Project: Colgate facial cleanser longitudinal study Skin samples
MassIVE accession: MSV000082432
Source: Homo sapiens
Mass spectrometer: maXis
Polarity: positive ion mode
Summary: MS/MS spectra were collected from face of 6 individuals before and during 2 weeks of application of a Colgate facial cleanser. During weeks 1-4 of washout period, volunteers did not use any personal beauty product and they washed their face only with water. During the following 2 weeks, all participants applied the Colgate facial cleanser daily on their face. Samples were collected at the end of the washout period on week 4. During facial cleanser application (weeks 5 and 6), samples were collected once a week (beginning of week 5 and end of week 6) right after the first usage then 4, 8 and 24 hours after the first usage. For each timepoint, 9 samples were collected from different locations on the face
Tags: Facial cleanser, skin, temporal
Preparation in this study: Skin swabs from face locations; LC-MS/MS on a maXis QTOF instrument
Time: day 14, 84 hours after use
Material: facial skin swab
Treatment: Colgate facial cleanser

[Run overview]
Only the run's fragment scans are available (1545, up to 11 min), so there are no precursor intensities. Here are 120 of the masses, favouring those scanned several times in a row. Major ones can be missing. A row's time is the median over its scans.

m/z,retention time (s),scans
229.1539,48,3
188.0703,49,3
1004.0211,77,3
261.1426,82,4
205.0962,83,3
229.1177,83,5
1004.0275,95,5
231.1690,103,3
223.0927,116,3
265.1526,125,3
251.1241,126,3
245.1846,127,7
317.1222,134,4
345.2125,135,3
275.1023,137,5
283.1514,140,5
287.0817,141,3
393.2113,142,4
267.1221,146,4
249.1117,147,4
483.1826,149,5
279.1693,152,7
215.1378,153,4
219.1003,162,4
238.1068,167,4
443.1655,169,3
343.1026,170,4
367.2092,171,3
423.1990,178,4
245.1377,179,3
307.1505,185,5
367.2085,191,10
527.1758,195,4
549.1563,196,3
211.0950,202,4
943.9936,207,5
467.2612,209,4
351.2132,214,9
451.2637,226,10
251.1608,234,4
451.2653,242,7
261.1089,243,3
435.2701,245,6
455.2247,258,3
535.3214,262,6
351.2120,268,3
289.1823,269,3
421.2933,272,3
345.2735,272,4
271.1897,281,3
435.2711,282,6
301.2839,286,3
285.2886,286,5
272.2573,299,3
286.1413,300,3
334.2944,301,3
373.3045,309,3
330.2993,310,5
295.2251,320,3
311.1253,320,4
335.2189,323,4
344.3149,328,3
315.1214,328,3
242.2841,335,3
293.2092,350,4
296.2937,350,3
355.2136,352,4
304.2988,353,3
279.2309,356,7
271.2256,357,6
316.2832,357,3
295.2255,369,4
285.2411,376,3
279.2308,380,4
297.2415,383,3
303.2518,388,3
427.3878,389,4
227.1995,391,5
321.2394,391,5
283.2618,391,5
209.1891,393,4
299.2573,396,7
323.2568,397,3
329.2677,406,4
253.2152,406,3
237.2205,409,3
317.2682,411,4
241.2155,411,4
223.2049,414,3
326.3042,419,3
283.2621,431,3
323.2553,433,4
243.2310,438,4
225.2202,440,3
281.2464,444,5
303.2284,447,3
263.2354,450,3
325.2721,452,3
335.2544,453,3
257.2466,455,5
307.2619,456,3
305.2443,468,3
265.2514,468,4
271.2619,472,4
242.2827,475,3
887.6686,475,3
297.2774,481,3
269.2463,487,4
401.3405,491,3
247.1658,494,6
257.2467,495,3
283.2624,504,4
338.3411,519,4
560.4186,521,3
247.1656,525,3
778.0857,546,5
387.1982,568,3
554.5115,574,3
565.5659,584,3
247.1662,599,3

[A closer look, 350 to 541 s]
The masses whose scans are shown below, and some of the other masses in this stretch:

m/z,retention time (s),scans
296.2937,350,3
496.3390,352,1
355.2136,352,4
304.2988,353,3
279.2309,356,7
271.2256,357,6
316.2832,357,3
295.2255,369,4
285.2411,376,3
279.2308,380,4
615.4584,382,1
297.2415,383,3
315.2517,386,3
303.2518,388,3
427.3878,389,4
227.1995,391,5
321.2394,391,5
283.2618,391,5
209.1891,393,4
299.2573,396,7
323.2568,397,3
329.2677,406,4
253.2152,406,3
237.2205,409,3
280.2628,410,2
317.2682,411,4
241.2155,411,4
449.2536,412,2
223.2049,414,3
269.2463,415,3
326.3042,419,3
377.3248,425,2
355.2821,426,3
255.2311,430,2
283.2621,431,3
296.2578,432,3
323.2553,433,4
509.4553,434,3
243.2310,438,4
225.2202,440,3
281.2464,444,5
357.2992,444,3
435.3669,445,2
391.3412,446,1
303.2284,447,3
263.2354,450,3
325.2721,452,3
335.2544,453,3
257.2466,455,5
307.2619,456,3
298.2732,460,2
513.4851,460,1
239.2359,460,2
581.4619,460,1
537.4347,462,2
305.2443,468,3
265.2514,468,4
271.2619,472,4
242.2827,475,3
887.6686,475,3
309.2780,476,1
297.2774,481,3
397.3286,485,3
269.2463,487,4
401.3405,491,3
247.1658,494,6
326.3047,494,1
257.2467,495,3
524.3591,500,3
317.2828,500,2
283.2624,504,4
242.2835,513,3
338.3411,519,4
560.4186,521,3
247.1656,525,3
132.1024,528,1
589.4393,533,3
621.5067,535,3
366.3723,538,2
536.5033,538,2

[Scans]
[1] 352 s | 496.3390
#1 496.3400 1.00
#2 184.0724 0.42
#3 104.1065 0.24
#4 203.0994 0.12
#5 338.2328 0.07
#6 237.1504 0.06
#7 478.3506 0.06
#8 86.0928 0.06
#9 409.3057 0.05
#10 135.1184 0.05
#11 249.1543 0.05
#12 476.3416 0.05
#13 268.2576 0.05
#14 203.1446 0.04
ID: Peaks explained: 184.0724 C5H15NO4P+, 104.1065 C5H14NO+. Lipid: LPC 16:0 (C24H50NO7P, [M+H]+). The spectrum gives chain length, not branching or attachment site.

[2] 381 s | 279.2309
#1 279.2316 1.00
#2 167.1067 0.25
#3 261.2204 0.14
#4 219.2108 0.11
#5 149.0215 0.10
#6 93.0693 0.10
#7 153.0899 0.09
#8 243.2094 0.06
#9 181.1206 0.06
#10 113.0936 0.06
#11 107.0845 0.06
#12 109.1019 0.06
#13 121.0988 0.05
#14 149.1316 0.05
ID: The ion is C18H31O2+. Estimated probability 1.00.

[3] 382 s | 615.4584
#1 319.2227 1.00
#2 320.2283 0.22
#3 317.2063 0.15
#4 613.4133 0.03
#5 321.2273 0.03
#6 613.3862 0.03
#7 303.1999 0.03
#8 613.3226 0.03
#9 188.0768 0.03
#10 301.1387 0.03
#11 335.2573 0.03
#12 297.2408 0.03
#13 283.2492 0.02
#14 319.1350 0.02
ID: Ion formula probably C36H64NaO6+. Estimated probability 0.86.

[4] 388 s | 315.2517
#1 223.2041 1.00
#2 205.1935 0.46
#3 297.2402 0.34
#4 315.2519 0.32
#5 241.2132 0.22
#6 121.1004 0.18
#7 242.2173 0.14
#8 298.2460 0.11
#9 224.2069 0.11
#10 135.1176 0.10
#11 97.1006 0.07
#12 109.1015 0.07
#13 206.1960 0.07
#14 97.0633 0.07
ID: Peaks explained: 297.2402 C18H33O3+, 223.2041 C15H27O+, 205.1935 C15H25+. C18H35O4+; most likely C18H34O4 as [M+H]+. No structure assigned. Estimated probability 0.95. Class: Glycerolipids.

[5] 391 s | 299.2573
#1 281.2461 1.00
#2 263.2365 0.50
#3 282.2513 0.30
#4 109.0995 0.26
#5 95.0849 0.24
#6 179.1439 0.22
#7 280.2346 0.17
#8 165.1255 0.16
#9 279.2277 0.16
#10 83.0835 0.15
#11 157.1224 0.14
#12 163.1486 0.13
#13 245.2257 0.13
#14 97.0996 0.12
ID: The ion is C18H35O3+. Estimated probability 0.99.
Ranked candidates for C18H34O3 [M+H]+: FA 18:1+1O, CCCCCCCCC1OC1CCCCCCCC(=O)O 25%; something else 75%

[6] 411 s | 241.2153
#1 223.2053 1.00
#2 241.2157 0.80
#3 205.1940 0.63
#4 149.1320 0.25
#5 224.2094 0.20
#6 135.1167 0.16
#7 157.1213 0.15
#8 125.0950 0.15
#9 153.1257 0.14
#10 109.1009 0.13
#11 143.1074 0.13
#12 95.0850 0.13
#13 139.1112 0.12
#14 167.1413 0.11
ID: C15H29O2+; most likely C15H28O2 as [M+H]+. No structure assigned. Estimated probability 0.94.

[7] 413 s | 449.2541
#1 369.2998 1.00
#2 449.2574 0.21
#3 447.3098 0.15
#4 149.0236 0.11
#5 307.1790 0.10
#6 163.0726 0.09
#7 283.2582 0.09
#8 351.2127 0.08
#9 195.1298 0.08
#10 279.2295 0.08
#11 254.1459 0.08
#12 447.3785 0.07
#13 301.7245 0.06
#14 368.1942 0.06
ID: Neutral losses: SO3 to 369.2998. Likely 2-[2-(2-tetradecoxyethoxy)ethoxy]ethyl hydrogen sulfate, CCCCCCCCCCCCCCOCCOCCOCCOS(=O)(=O)O or a close isomer (C20H42O7S, [M+Na]+). This scan alone may not settle the call. Estimated probability 0.74.

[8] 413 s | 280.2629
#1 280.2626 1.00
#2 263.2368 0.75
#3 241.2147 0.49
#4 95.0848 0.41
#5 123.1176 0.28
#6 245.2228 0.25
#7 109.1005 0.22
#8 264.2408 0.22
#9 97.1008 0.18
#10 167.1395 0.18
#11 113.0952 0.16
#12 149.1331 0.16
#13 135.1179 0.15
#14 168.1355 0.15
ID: Neutral losses: NH3 to 263.2368. Tentatively the lipid FA 18:2 amide (C18H33NO, [M+H]+). Estimated probability 0.69.

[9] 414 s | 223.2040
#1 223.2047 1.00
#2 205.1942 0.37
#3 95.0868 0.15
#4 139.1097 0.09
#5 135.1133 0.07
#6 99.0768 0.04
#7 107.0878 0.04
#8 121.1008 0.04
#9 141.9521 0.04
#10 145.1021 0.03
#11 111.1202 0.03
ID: Comes out with scan 6, and the two masses fit one molecule, C15H28O2, as [M+H]+ there and [M+H-H2O]+ here. The ion is then C15H27O+.

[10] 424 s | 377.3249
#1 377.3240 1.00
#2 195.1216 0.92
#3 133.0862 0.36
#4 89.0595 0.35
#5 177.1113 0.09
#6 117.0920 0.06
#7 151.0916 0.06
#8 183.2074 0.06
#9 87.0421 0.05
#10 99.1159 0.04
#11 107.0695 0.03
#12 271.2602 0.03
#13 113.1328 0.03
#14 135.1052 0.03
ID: C21H45O5+; most likely C21H44O5 as [M+H]+. No structure assigned. Estimated probability 0.94.
Ranked candidates for C21H44O5 [M+H]+: 2-[2-[2-(2-tridecoxyethoxy)ethoxy]ethoxy]ethanol, CCCCCCCCCCCCCOCCOCCOCCOCCO 43%; 2-[2-[2-[2-(11-methyldodecoxy)ethoxy]ethoxy]ethoxy]ethanol, CC(C)CCCCCCCCCCOCCOCCOCCOCCO 5%; something else 52%

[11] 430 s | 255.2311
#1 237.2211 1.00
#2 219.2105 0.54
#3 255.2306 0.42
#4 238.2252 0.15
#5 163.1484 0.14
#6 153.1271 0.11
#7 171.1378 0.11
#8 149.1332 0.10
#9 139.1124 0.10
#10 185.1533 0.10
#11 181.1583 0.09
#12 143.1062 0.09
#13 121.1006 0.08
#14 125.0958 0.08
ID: Assigned ions: 237.2211 C16H29O+, 219.2105 C16H27+, 171.1378 C10H19O2+, 153.1271 C10H17O+. The ion is C16H31O2+. Estimated probability 1.00.

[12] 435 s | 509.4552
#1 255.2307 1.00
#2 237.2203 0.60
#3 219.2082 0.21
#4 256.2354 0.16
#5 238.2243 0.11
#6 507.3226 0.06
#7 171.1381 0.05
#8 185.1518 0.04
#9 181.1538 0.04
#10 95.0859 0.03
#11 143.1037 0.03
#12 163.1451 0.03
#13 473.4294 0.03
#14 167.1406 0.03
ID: The ion is C32H61O4+. This ion alone may not settle the call. Estimated probability 0.94.

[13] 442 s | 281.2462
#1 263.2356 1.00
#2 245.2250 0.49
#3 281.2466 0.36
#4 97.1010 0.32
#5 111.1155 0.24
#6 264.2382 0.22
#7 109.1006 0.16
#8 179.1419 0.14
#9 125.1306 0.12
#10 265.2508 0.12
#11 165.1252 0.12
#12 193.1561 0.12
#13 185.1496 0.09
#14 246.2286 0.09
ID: The ion is C18H33O2+. Estimated probability 1.00. Class: Fatty Acyls.

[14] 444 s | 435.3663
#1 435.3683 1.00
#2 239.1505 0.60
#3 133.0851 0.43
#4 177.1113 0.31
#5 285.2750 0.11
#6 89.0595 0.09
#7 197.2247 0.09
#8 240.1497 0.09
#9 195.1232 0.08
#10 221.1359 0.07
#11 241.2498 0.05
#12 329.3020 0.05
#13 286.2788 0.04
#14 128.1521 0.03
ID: C24H51O6+; most likely C24H50O6 as [M+H]+. No structure assigned. Estimated probability 0.91.
Ranked candidates for C24H50O6 [M+H]+: CCCCCCCCCCCCCCOCCOCCOCCOCCOCCO 51%; something else 49%

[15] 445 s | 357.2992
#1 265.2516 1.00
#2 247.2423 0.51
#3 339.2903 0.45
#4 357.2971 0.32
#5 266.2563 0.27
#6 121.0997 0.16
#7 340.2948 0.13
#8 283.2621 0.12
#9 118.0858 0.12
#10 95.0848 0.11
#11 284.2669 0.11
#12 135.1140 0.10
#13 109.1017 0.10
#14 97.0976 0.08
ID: Assigned ions: 339.2903 C21H39O3+, 283.2621 C18H35O2+, 265.2516 C18H33O+, 247.2423 C18H31+, 121.0997 C9H13+, 95.0848 C7H11+. C21H41O4+; most likely C21H40O4 as [M+H]+. No structure assigned. Estimated probability 0.96. Class: Glycerolipids.

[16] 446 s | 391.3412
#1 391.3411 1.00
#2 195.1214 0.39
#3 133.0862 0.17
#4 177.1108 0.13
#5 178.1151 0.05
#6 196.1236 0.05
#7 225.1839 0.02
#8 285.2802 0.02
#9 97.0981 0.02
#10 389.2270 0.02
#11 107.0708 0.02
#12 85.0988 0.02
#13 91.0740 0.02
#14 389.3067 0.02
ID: Assigned product ions: 285.2802 C18H37O2+, 195.1214 C8H19O5+. The ion is C22H47O5+. May be an in-source fragment. Estimated probability 1.00.

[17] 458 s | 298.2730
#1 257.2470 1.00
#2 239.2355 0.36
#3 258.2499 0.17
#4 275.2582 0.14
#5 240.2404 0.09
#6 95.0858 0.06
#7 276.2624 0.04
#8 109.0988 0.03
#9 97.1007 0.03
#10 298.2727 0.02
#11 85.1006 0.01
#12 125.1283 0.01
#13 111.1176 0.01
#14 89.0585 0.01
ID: The ion is C18H36NO2+. Estimated probability 0.95.

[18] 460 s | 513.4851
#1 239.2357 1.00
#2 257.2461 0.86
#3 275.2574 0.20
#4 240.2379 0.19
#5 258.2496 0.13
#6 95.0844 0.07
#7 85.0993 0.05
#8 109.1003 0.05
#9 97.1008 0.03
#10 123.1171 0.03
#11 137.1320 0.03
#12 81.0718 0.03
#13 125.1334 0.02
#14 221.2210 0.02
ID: The ion is C32H65O4+. Estimated probability 1.00. Class: Fatty Acyls.

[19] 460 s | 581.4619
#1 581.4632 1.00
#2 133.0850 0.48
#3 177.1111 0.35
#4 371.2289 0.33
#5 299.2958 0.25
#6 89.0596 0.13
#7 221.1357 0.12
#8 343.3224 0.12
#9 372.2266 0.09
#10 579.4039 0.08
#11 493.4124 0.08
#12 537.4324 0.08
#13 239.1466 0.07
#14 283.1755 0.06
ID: C31H65O9+; most likely C31H64O9 as [M+H]+. No structure assigned. Estimated probability 0.94.
Ranked candidates for C31H64O9 [M+H]+: CCCCCCCCCCCCCCCOCCOCCOCCOCCOCCOCCOCCOCCO 28%; something else 72%

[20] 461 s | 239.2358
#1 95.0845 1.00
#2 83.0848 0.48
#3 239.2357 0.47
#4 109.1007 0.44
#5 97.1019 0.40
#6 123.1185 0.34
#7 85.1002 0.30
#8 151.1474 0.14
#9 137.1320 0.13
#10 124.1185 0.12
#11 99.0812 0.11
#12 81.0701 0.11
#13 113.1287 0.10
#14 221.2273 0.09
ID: Assigned ions: 95.0845 C7H11+, 83.0848 C6H11+. The ion is C16H31O+. May be an in-source fragment. Estimated probability 1.00.

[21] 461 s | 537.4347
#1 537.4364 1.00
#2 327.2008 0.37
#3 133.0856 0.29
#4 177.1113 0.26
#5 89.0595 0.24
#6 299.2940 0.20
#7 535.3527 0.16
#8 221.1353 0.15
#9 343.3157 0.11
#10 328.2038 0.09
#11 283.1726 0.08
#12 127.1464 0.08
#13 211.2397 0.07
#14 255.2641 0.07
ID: C29H61O8+; most likely C29H60O8 as [M+H]+. No structure assigned. Estimated probability 0.94.
Ranked candidates for C29H60O8 [M+H]+: CCCCCCCCCCCCCCCOCCOCCOCCOCCOCCOCCOCCO 29%; something else 71%

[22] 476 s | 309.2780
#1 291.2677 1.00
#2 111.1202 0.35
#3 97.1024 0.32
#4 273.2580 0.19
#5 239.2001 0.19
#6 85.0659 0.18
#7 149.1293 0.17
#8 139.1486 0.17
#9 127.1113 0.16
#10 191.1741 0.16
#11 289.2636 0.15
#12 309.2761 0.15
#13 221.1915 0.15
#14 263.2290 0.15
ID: Assigned ions: 291.2677 C20H35O+, 273.2580 C20H33+, 239.2001 C15H27O2+, 139.1486 C10H19+, 127.1113 C8H15O+, 85.0659 C5H9O+. The ion is C20H37O2+. Estimated probability 1.00.

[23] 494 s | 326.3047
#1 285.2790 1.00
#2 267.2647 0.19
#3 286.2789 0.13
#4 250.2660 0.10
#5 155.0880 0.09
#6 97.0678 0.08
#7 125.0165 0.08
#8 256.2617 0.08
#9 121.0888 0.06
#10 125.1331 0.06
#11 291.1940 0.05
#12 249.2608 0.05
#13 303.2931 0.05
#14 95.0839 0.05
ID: The ion is C20H40NO2+. Estimated probability 0.98.

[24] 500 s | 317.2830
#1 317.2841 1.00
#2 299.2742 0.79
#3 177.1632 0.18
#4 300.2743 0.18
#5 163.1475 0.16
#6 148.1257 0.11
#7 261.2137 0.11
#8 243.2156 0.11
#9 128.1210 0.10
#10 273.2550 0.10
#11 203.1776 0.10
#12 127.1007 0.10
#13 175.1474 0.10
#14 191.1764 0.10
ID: Fragment formulas: 299.2742 C22H35+, 177.1632 C13H21+, 163.1475 C12H19+. The ion is C22H37O+. Estimated probability 0.96.
Ranked candidates for C22H36O [M+H]+: 20-Methylpregn-5-en-3beta-ol, CC(C)C1CCC2C3CC=C4CC(O)CCC4(C)C3CCC12C 10%; CC(=O)CCCC1C2CC=C3CCCCC3(C)C2CCC1(C)C 8%; CCCC1CC2C(CCC3(C)C(O)CCC23)C2(C)CCCC=C12 7%; C=C(C)C1CC2C3CCC4CC(O)CCC4(C)C3CCC2(C)C1 4%; something else 71%

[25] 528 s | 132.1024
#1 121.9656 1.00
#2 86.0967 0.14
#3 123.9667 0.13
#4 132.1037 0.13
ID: Neutral losses: CH2O2 to 86.0967. C6H14NO2+; most likely C6H13NO2 as [M+H]+. No structure assigned. Much of the strong signal is not assigned to this ion.

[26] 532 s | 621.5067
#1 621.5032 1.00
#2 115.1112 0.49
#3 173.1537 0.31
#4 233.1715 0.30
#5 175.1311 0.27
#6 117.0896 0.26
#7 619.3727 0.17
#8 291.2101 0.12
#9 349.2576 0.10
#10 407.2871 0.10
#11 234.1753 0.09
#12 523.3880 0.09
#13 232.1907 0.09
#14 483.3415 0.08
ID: No confident formula. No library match.

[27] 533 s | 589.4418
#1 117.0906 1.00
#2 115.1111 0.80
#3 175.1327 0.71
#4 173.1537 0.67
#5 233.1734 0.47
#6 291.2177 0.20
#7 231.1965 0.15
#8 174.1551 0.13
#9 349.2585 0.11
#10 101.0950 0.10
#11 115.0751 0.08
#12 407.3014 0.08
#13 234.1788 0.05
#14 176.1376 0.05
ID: Tentative formulas, best first: C31H61N2O8+ 0.25. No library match.

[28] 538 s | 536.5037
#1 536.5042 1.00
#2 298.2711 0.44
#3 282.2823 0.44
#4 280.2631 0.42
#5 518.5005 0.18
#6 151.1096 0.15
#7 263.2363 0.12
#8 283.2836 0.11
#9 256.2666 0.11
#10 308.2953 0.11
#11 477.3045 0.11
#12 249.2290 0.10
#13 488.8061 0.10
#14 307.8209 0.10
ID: Peaks explained: 308.2953 C20H38NO+, 280.2631 C18H34NO+, 263.2363 C18H31O+. Ion formula probably C34H66NO3+.

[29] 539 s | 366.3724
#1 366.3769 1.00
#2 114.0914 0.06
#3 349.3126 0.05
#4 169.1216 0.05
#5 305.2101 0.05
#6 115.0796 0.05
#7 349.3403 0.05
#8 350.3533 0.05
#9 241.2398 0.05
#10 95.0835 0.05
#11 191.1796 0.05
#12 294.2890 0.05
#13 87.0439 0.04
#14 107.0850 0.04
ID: By mass alone: 107.0850 C8H11+, 87.0439 C4H7O2+. No confident formula. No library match.

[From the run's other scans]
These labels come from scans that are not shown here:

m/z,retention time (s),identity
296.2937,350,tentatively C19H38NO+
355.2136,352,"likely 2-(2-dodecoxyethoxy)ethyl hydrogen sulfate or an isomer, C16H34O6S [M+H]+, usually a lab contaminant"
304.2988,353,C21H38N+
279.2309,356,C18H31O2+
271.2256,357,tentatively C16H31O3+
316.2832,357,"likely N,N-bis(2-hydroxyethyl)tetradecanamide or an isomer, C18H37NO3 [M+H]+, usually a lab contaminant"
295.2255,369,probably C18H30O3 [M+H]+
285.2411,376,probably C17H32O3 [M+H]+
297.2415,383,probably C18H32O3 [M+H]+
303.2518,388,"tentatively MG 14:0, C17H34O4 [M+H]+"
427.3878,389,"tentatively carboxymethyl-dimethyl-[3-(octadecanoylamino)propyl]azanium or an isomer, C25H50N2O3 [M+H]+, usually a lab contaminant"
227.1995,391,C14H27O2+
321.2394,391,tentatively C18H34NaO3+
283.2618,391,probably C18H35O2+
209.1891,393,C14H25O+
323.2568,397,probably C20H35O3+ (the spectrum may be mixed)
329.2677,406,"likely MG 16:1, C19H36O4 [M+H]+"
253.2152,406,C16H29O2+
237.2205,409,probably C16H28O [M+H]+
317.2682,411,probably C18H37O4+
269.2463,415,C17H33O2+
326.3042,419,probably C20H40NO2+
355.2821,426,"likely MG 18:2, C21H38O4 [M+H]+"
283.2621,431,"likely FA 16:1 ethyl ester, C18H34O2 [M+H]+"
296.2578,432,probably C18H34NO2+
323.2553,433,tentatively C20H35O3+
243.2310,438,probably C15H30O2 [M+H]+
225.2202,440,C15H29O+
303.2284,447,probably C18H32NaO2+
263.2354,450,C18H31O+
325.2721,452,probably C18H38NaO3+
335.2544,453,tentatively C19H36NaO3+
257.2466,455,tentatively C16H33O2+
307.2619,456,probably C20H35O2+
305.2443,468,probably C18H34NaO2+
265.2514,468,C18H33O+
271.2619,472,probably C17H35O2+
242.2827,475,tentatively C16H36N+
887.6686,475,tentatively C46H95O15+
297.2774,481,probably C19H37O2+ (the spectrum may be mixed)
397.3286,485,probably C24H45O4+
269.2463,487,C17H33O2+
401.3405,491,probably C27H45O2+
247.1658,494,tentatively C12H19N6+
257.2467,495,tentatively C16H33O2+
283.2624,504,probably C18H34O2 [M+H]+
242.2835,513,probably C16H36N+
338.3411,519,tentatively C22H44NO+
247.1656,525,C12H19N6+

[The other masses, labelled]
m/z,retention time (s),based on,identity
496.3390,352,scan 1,"LPC 16:0, C24H50NO7P [M+H]+"
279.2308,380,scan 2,C18H31O2+
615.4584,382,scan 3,tentatively C36H64NaO6+
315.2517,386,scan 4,probably C18H34O4 [M+H]+
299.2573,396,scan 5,C18H35O3+
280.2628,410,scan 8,"tentatively FA 18:2 amide, C18H33NO [M+H]+"
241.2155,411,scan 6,probably C15H28O2 [M+H]+
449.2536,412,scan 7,"likely 2-[2-(2-tetradecoxyethoxy)ethoxy]ethyl hydrogen sulfate or an isomer, C20H42O7S [M+Na]+, usually a lab contaminant"
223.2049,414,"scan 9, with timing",probably [M+H-H2O]+ of the molecule that gives 241.2155 (C15H28O2)
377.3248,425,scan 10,probably C21H44O5 [M+H]+
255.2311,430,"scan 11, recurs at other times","C16H31O2+ (perhaps background, or a peak's tail)"
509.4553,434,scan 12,probably C32H61O4+
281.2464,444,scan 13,C18H33O2+
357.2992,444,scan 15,probably C21H40O4 [M+H]+
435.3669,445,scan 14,"probably C24H50O6 [M+H]+, in a PEG-type series, so probably a contaminant"
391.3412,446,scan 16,"C22H47O5+, in a PEG-type series, so probably a contaminant"
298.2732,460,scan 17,C18H36NO2+
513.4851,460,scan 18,C32H65O4+
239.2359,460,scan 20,C16H31O+
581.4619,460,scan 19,"probably C31H64O9 [M+H]+, in a PEG-type series, so probably a contaminant"
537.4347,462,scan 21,"probably C29H60O8 [M+H]+, in a PEG-type series, so probably a contaminant"
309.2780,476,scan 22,C20H37O2+
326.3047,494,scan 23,C20H40NO2+
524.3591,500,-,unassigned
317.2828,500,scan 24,C22H37O+
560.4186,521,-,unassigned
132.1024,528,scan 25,probably C6H13NO2 [M+H]+ (the spectrum may be mixed)
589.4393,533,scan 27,unassigned
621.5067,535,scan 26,unassigned
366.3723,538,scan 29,unassigned
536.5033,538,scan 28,tentatively C34H66NO3+

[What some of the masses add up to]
- At 411 s, 2 masses probably come from one molecule, C15H28O2: 241.2155 [M+H]+ and 223.2049 [M+H-H2O]+.